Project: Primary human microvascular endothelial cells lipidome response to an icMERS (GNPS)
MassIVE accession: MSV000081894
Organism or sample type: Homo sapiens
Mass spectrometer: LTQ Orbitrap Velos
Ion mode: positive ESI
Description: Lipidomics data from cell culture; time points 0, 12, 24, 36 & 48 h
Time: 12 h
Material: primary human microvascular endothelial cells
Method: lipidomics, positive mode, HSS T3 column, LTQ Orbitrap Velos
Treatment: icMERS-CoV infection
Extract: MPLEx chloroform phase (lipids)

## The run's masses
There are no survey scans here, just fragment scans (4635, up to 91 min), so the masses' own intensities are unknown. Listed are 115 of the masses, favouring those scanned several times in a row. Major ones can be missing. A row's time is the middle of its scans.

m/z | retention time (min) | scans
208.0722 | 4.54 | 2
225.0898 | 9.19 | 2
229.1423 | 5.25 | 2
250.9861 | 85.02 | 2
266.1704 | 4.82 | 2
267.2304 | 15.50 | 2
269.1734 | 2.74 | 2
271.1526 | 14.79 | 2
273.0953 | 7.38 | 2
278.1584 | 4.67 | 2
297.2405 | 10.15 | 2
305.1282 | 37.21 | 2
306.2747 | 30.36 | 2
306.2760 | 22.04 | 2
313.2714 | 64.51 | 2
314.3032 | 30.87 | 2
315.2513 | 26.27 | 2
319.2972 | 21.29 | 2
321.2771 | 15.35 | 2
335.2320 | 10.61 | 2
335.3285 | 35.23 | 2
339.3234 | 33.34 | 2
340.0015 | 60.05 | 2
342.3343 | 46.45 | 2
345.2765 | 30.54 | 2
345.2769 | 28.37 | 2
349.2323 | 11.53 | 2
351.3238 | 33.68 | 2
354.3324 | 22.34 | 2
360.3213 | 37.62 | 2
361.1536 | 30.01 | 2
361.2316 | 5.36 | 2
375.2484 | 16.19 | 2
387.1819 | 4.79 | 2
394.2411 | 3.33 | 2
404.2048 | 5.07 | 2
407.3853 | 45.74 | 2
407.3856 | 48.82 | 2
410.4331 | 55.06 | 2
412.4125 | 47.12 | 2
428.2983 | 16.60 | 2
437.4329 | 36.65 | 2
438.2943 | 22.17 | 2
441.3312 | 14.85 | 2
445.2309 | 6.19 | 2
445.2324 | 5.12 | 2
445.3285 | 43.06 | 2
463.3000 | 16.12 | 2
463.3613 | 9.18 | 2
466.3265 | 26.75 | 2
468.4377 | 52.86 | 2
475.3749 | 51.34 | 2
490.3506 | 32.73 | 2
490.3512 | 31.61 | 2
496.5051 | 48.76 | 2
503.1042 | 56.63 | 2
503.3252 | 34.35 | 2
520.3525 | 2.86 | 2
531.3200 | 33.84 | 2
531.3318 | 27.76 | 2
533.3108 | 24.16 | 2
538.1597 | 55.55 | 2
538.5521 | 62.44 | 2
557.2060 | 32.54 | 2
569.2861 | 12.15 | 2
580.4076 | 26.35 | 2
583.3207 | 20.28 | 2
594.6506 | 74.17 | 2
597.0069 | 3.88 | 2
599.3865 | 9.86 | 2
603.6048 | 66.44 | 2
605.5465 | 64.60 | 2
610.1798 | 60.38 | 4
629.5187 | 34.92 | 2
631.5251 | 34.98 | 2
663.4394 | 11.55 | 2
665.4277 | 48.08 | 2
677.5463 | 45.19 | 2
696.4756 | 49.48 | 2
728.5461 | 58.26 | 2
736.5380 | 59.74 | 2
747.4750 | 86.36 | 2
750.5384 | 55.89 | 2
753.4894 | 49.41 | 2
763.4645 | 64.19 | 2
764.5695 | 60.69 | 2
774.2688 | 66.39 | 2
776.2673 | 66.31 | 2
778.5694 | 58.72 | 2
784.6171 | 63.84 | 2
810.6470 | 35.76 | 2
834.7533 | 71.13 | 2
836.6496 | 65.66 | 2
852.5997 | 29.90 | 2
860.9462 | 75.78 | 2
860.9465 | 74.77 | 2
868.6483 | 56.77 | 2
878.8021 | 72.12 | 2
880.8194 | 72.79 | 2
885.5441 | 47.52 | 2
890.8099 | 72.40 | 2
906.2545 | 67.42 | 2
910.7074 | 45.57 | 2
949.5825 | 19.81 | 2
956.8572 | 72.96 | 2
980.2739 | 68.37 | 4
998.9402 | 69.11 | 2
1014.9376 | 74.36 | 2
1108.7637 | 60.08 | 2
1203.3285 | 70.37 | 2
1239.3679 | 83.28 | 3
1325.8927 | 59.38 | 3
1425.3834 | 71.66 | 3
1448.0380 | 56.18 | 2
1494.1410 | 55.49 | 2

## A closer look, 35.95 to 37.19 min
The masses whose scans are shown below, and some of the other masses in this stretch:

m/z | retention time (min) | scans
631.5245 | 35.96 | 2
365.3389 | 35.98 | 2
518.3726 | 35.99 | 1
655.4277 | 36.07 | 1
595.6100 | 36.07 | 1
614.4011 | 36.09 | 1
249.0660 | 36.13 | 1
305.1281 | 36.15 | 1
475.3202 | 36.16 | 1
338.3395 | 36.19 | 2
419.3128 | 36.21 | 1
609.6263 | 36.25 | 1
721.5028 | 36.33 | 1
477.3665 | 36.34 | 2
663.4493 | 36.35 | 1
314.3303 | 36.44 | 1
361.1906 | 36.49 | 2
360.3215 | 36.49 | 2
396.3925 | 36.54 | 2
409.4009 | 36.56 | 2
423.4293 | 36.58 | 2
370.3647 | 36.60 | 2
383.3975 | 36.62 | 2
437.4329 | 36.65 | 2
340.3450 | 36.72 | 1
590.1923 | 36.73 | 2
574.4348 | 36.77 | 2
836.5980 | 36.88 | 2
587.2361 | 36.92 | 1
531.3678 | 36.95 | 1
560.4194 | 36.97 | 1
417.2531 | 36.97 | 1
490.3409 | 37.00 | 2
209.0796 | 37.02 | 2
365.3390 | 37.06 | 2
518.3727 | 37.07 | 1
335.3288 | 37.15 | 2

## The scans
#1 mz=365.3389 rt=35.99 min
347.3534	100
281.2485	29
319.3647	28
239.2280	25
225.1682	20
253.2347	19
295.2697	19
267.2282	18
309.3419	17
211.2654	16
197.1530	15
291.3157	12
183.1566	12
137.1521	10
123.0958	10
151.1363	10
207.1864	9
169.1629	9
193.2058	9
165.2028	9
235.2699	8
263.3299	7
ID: The ion is C24H45O2+. This scan alone may not settle the call. Much of the strong signal is not assigned to this ion.

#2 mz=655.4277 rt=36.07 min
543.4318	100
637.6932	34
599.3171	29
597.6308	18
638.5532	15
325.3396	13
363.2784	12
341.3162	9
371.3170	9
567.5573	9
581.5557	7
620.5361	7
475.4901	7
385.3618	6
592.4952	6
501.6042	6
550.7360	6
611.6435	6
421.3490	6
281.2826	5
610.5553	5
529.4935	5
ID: The ion is C38H59N2O7+. This ion alone may not settle the call.

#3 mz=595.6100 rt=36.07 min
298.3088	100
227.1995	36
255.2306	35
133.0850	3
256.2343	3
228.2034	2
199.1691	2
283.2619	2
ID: The ion is C38H79N2O2+.
Assigned peaks:
  298.3088 = C19H40NO+
  255.2306 = C16H31O2+
  227.1995 = C14H27O2+

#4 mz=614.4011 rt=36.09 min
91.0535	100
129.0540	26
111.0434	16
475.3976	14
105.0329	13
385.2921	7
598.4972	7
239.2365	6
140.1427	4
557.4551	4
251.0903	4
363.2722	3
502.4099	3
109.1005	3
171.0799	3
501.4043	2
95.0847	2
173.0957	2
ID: Likely formula C36H52O7 ([M+NH4]+, ion C36H56NO7+).
Chance of each structure for C36H52O7 [M+NH4]+:
  18% CCCCCCCCCCCCCCCC(=O)OCC(O)C1OC(c2ccccc2)OC2COC(c3ccccc3)OC21
  10% CC(C)CCCCCCCCCCCCC(=O)OCC(O)C1OC(c2ccccc2)OC2COC(c3ccccc3)OC21
  72% something else
Assigned peaks:
  475.3976 = C30H53NO3+•
  385.2921 = C22H41O5+
  239.2365 = C16H31O+
  129.0540 = C6H9O3+
  111.0434 = C6H7O2+
  105.0329 = C7H5O+
  91.0535 = C7H7+

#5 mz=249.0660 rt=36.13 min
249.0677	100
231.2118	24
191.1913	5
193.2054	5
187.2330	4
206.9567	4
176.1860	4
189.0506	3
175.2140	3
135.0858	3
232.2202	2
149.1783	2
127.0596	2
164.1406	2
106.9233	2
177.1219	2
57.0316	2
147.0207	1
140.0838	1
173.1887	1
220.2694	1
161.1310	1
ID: The ion is C13H14O3P+. This scan alone may not settle the call.

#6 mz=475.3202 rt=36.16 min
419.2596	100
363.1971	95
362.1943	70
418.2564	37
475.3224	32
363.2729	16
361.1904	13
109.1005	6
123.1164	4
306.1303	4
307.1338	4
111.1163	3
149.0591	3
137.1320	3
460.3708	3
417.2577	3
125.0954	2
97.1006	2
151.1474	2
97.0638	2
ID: Losses from the precursor: C4H8 to 419.2596. Fragments with one fitting formula: 109.1005 C8H13+. Formula: undetermined. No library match.

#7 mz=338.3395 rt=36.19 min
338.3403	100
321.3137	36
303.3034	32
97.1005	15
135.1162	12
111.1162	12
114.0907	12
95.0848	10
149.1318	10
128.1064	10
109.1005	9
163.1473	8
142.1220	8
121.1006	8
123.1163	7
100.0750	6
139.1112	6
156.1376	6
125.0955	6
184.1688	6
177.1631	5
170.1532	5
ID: Lipid FA 22:1 amide (C22H43NO, [M+H]+), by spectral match.
Assigned peaks:
  338.3403 = C22H44NO+ precursor
  321.3137 = C22H41O+ loss of NH3
  303.3034 = C22H39+ loss of H2O + NH3
  184.1688 = C11H22NO+
  177.1631 = C13H21+
  170.1532 = C10H20NO+
  163.1473 = C12H19+
  156.1376 = C9H18NO+
  149.1318 = C11H17+
  142.1220 = C8H16NO+
  139.1112 = C9H15O+
  135.1162 = C10H15+
  128.1064 = C7H14NO+
  123.1163 = C9H15+
  121.1006 = C9H13+
  114.0907 = C6H12NO+
  111.1162 = C8H15+
  109.1005 = C8H13+
  97.1005 = C7H13+

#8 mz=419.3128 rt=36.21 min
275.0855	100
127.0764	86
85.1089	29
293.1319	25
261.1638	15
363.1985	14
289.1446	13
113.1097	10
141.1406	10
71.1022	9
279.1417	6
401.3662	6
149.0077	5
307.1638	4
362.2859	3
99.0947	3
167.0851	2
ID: The ion is C26H43O4+. This scan alone may not settle the call. Much of the strong signal is not assigned to this ion.

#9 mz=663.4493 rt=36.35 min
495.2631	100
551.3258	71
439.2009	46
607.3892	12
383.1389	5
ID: Neutral formula C42H63O4P ([M+H]+); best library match Tris(2,4-di-tert-butylphenyl)phosphate, SMILES CC(C)(C)c1ccc(OP(=O)(Oc2ccc(C(C)(C)C)cc2C(C)(C)C)Oc2ccc(C(C)(C)C)cc2C(C)(C)C)c(C(C)(C)C)c1.
Assigned peaks:
  607.3892 = C38H56O4P+ loss of C4H8
  551.3258 = C34H48O4P+
  495.2631 = C30H40O4P+
  439.2009 = C26H32O4P+
  383.1389 = C22H24O4P+

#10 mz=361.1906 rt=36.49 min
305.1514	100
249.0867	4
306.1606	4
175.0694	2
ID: Tentative composition C21H30O3P+. This scan alone may not settle the call. Much of the strong signal is not assigned to this ion.

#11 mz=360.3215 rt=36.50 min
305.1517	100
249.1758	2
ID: Tentative composition C22H43NNaO+. This ion alone may not settle the call. Much of the strong signal is not assigned to this ion.

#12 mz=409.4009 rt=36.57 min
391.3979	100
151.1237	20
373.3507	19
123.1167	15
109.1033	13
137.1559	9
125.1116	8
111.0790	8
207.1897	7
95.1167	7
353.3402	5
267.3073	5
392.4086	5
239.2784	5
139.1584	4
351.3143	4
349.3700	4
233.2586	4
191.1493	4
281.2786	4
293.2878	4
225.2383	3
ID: The ion is C27H53O2+. This scan alone may not settle the call. Much of the strong signal is not assigned to this ion.

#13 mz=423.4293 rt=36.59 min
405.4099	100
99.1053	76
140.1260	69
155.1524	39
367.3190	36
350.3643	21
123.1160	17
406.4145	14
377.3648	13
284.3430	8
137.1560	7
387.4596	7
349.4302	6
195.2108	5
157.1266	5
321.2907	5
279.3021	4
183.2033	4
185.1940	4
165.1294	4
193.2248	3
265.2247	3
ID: Tentative composition C27H55N2O+. This scan alone may not settle the call. Much of the strong signal is not assigned to this ion.

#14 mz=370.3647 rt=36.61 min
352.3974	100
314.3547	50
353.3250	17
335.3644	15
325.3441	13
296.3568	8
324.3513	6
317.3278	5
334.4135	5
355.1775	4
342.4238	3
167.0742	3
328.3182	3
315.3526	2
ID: Tentative composition C23H48NO2+. This scan alone may not settle the call.

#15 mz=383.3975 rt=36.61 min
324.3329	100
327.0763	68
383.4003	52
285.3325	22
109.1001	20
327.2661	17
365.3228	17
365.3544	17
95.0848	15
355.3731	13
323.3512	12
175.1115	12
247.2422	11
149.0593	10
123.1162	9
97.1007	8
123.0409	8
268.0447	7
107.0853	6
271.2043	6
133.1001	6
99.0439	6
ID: Fragments with one fitting formula: 133.1001 C10H13+, 123.1162 C9H15+, 109.1001 C8H13+, 107.0853 C8H11+, 99.0439 C5H7O2+, 97.1007 C7H13+, 95.0848 C7H11+. Formula: undetermined. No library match.

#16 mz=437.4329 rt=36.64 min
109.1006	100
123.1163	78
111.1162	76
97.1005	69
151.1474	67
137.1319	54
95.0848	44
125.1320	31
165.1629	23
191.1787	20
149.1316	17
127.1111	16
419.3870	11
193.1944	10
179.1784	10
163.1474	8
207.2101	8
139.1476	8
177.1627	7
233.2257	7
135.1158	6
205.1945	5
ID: Likely formula C29H56O2 ([M+H]+, ion C29H57O2+).
Assigned peaks:
  233.2257 = C17H29+
  207.2101 = C15H27+
  205.1945 = C15H25+
  193.1944 = C14H25+
  191.1787 = C14H23+
  179.1784 = C13H23+
  177.1627 = C13H21+
  165.1629 = C12H21+
  163.1474 = C12H19+
  151.1474 = C11H19+
  149.1316 = C11H17+
  139.1476 = C10H19+
  137.1319 = C10H17+
  135.1158 = C10H15+
  127.1111 = C8H15O+
  125.1320 = C9H17+
  123.1163 = C9H15+
  111.1162 = C8H15+
  109.1006 = C8H13+
  97.1005 = C7H13+
  95.0848 = C7H11+

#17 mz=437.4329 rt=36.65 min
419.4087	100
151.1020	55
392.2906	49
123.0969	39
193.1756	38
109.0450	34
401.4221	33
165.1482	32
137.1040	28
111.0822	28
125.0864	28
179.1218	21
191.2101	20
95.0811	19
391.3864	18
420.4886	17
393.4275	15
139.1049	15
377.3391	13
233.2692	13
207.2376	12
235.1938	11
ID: The ion is C29H57O2+. This scan alone may not settle the call. Much of the strong signal is not assigned to this ion.

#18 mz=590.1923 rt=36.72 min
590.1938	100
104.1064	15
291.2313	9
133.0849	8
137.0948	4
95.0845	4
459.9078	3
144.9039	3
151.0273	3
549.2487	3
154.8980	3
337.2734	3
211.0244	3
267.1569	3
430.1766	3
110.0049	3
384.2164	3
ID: Fragments with one fitting formula: 104.1064 C5H14NO+, 95.0845 C7H11+. Commonly read as 104.1064 (choline), though other structures fit. Formula: undetermined. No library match.

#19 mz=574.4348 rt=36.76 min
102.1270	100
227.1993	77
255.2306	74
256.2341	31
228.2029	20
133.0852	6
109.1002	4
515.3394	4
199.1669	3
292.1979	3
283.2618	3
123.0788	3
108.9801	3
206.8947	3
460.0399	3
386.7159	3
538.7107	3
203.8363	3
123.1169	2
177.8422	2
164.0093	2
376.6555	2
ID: Fragments with one fitting formula: 133.0852 C6H13O3+, 102.1270 C6H16N+. Formula: undetermined. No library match.

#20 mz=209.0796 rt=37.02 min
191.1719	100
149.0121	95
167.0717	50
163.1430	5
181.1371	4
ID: Tentative composition C11H13O4+. This scan alone may not settle the call. Much of the strong signal is not assigned to this ion.

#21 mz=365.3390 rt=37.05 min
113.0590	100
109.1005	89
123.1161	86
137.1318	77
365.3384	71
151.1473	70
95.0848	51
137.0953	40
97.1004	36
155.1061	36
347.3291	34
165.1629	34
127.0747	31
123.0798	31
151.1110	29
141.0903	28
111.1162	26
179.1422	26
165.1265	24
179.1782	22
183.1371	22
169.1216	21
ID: The ion is C24H45O2+.
Assigned peaks:
  365.3384 = C24H45O2+ precursor
  347.3291 = C24H43O+ loss of H2O
  183.1371 = C11H19O2+
  179.1782 = C13H23+
  179.1422 = C12H19O+
  169.1216 = C10H17O2+
  165.1629 = C12H21+
  165.1265 = C11H17O+
  155.1061 = C9H15O2+
  151.1473 = C11H19+
  151.1110 = C10H15O+
  141.0903 = C8H13O2+
  137.1318 = C10H17+
  137.0953 = C9H13O+
  127.0747 = C7H11O2+
  123.1161 = C9H15+
  123.0798 = C8H11O+
  113.0590 = C6H9O2+
  111.1162 = C8H15+
  109.1005 = C8H13+
  97.1004 = C7H13+
  95.0848 = C7H11+

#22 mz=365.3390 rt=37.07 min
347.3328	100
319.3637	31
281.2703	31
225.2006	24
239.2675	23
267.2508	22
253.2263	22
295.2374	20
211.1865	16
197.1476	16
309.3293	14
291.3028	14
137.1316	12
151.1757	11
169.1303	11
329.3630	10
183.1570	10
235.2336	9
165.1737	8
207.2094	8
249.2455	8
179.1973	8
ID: Tentative composition C24H45O2+. Much of the strong signal is not assigned to this ion.

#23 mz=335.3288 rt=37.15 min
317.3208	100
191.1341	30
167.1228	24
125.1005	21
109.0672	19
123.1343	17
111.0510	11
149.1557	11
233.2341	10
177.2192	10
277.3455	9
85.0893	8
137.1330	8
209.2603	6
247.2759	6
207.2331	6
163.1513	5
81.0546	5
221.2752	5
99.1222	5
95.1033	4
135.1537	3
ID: The ion is C23H43O+. This scan alone may not settle the call.

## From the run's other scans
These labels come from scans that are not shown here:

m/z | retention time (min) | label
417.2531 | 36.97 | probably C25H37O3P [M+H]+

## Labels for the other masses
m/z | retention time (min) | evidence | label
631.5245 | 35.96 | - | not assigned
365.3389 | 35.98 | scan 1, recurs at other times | probably C24H45O2+ (the spectrum may be mixed) (perhaps background, or a peak's tail)
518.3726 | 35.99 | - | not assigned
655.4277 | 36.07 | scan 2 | probably C38H59N2O7+
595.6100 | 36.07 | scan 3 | C38H79N2O2+
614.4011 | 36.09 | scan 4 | probably C36H52O7 [M+NH4]+
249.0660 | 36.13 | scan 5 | probably C13H14O3P+
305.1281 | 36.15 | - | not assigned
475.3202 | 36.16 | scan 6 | not assigned
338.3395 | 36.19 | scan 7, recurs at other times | putatively FA 22:1 amide, C22H43NO [M+H]+, usually a lab contaminant (perhaps background, or a peak's tail)
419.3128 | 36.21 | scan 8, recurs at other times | probably C26H43O4+ (the spectrum may be mixed) (perhaps background, or a peak's tail)
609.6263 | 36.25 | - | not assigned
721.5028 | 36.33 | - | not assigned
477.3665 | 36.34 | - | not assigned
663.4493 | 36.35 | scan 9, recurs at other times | putatively Tris(2,4-di-tert-butylphenyl)phosphate, C42H63O4P [M+H]+, usually a lab contaminant (perhaps background, or a peak's tail)
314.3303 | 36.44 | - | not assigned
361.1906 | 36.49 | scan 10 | tentatively C21H30O3P+ (the spectrum may be mixed)
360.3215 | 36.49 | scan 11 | tentatively C22H43NNaO+ (the spectrum may be mixed)
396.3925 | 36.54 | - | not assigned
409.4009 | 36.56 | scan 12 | probably C27H53O2+ (the spectrum may be mixed)
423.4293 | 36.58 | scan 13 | tentatively C27H55N2O+ (the spectrum may be mixed)
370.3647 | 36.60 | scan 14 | tentatively C23H48NO2+
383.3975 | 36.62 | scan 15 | not assigned
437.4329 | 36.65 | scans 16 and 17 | probably C29H56O2 [M+H]+
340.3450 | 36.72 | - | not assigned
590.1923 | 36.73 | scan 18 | not assigned
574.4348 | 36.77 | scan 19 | not assigned
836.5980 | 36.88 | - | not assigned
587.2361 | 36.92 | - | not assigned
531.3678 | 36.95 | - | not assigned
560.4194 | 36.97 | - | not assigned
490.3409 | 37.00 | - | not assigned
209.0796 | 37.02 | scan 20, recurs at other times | tentatively C11H13O4+ (the spectrum may be mixed) (perhaps background, or a peak's tail)
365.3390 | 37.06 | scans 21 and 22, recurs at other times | C24H45O2+ (perhaps background, or a peak's tail)
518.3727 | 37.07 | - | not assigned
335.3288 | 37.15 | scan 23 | probably C23H43O+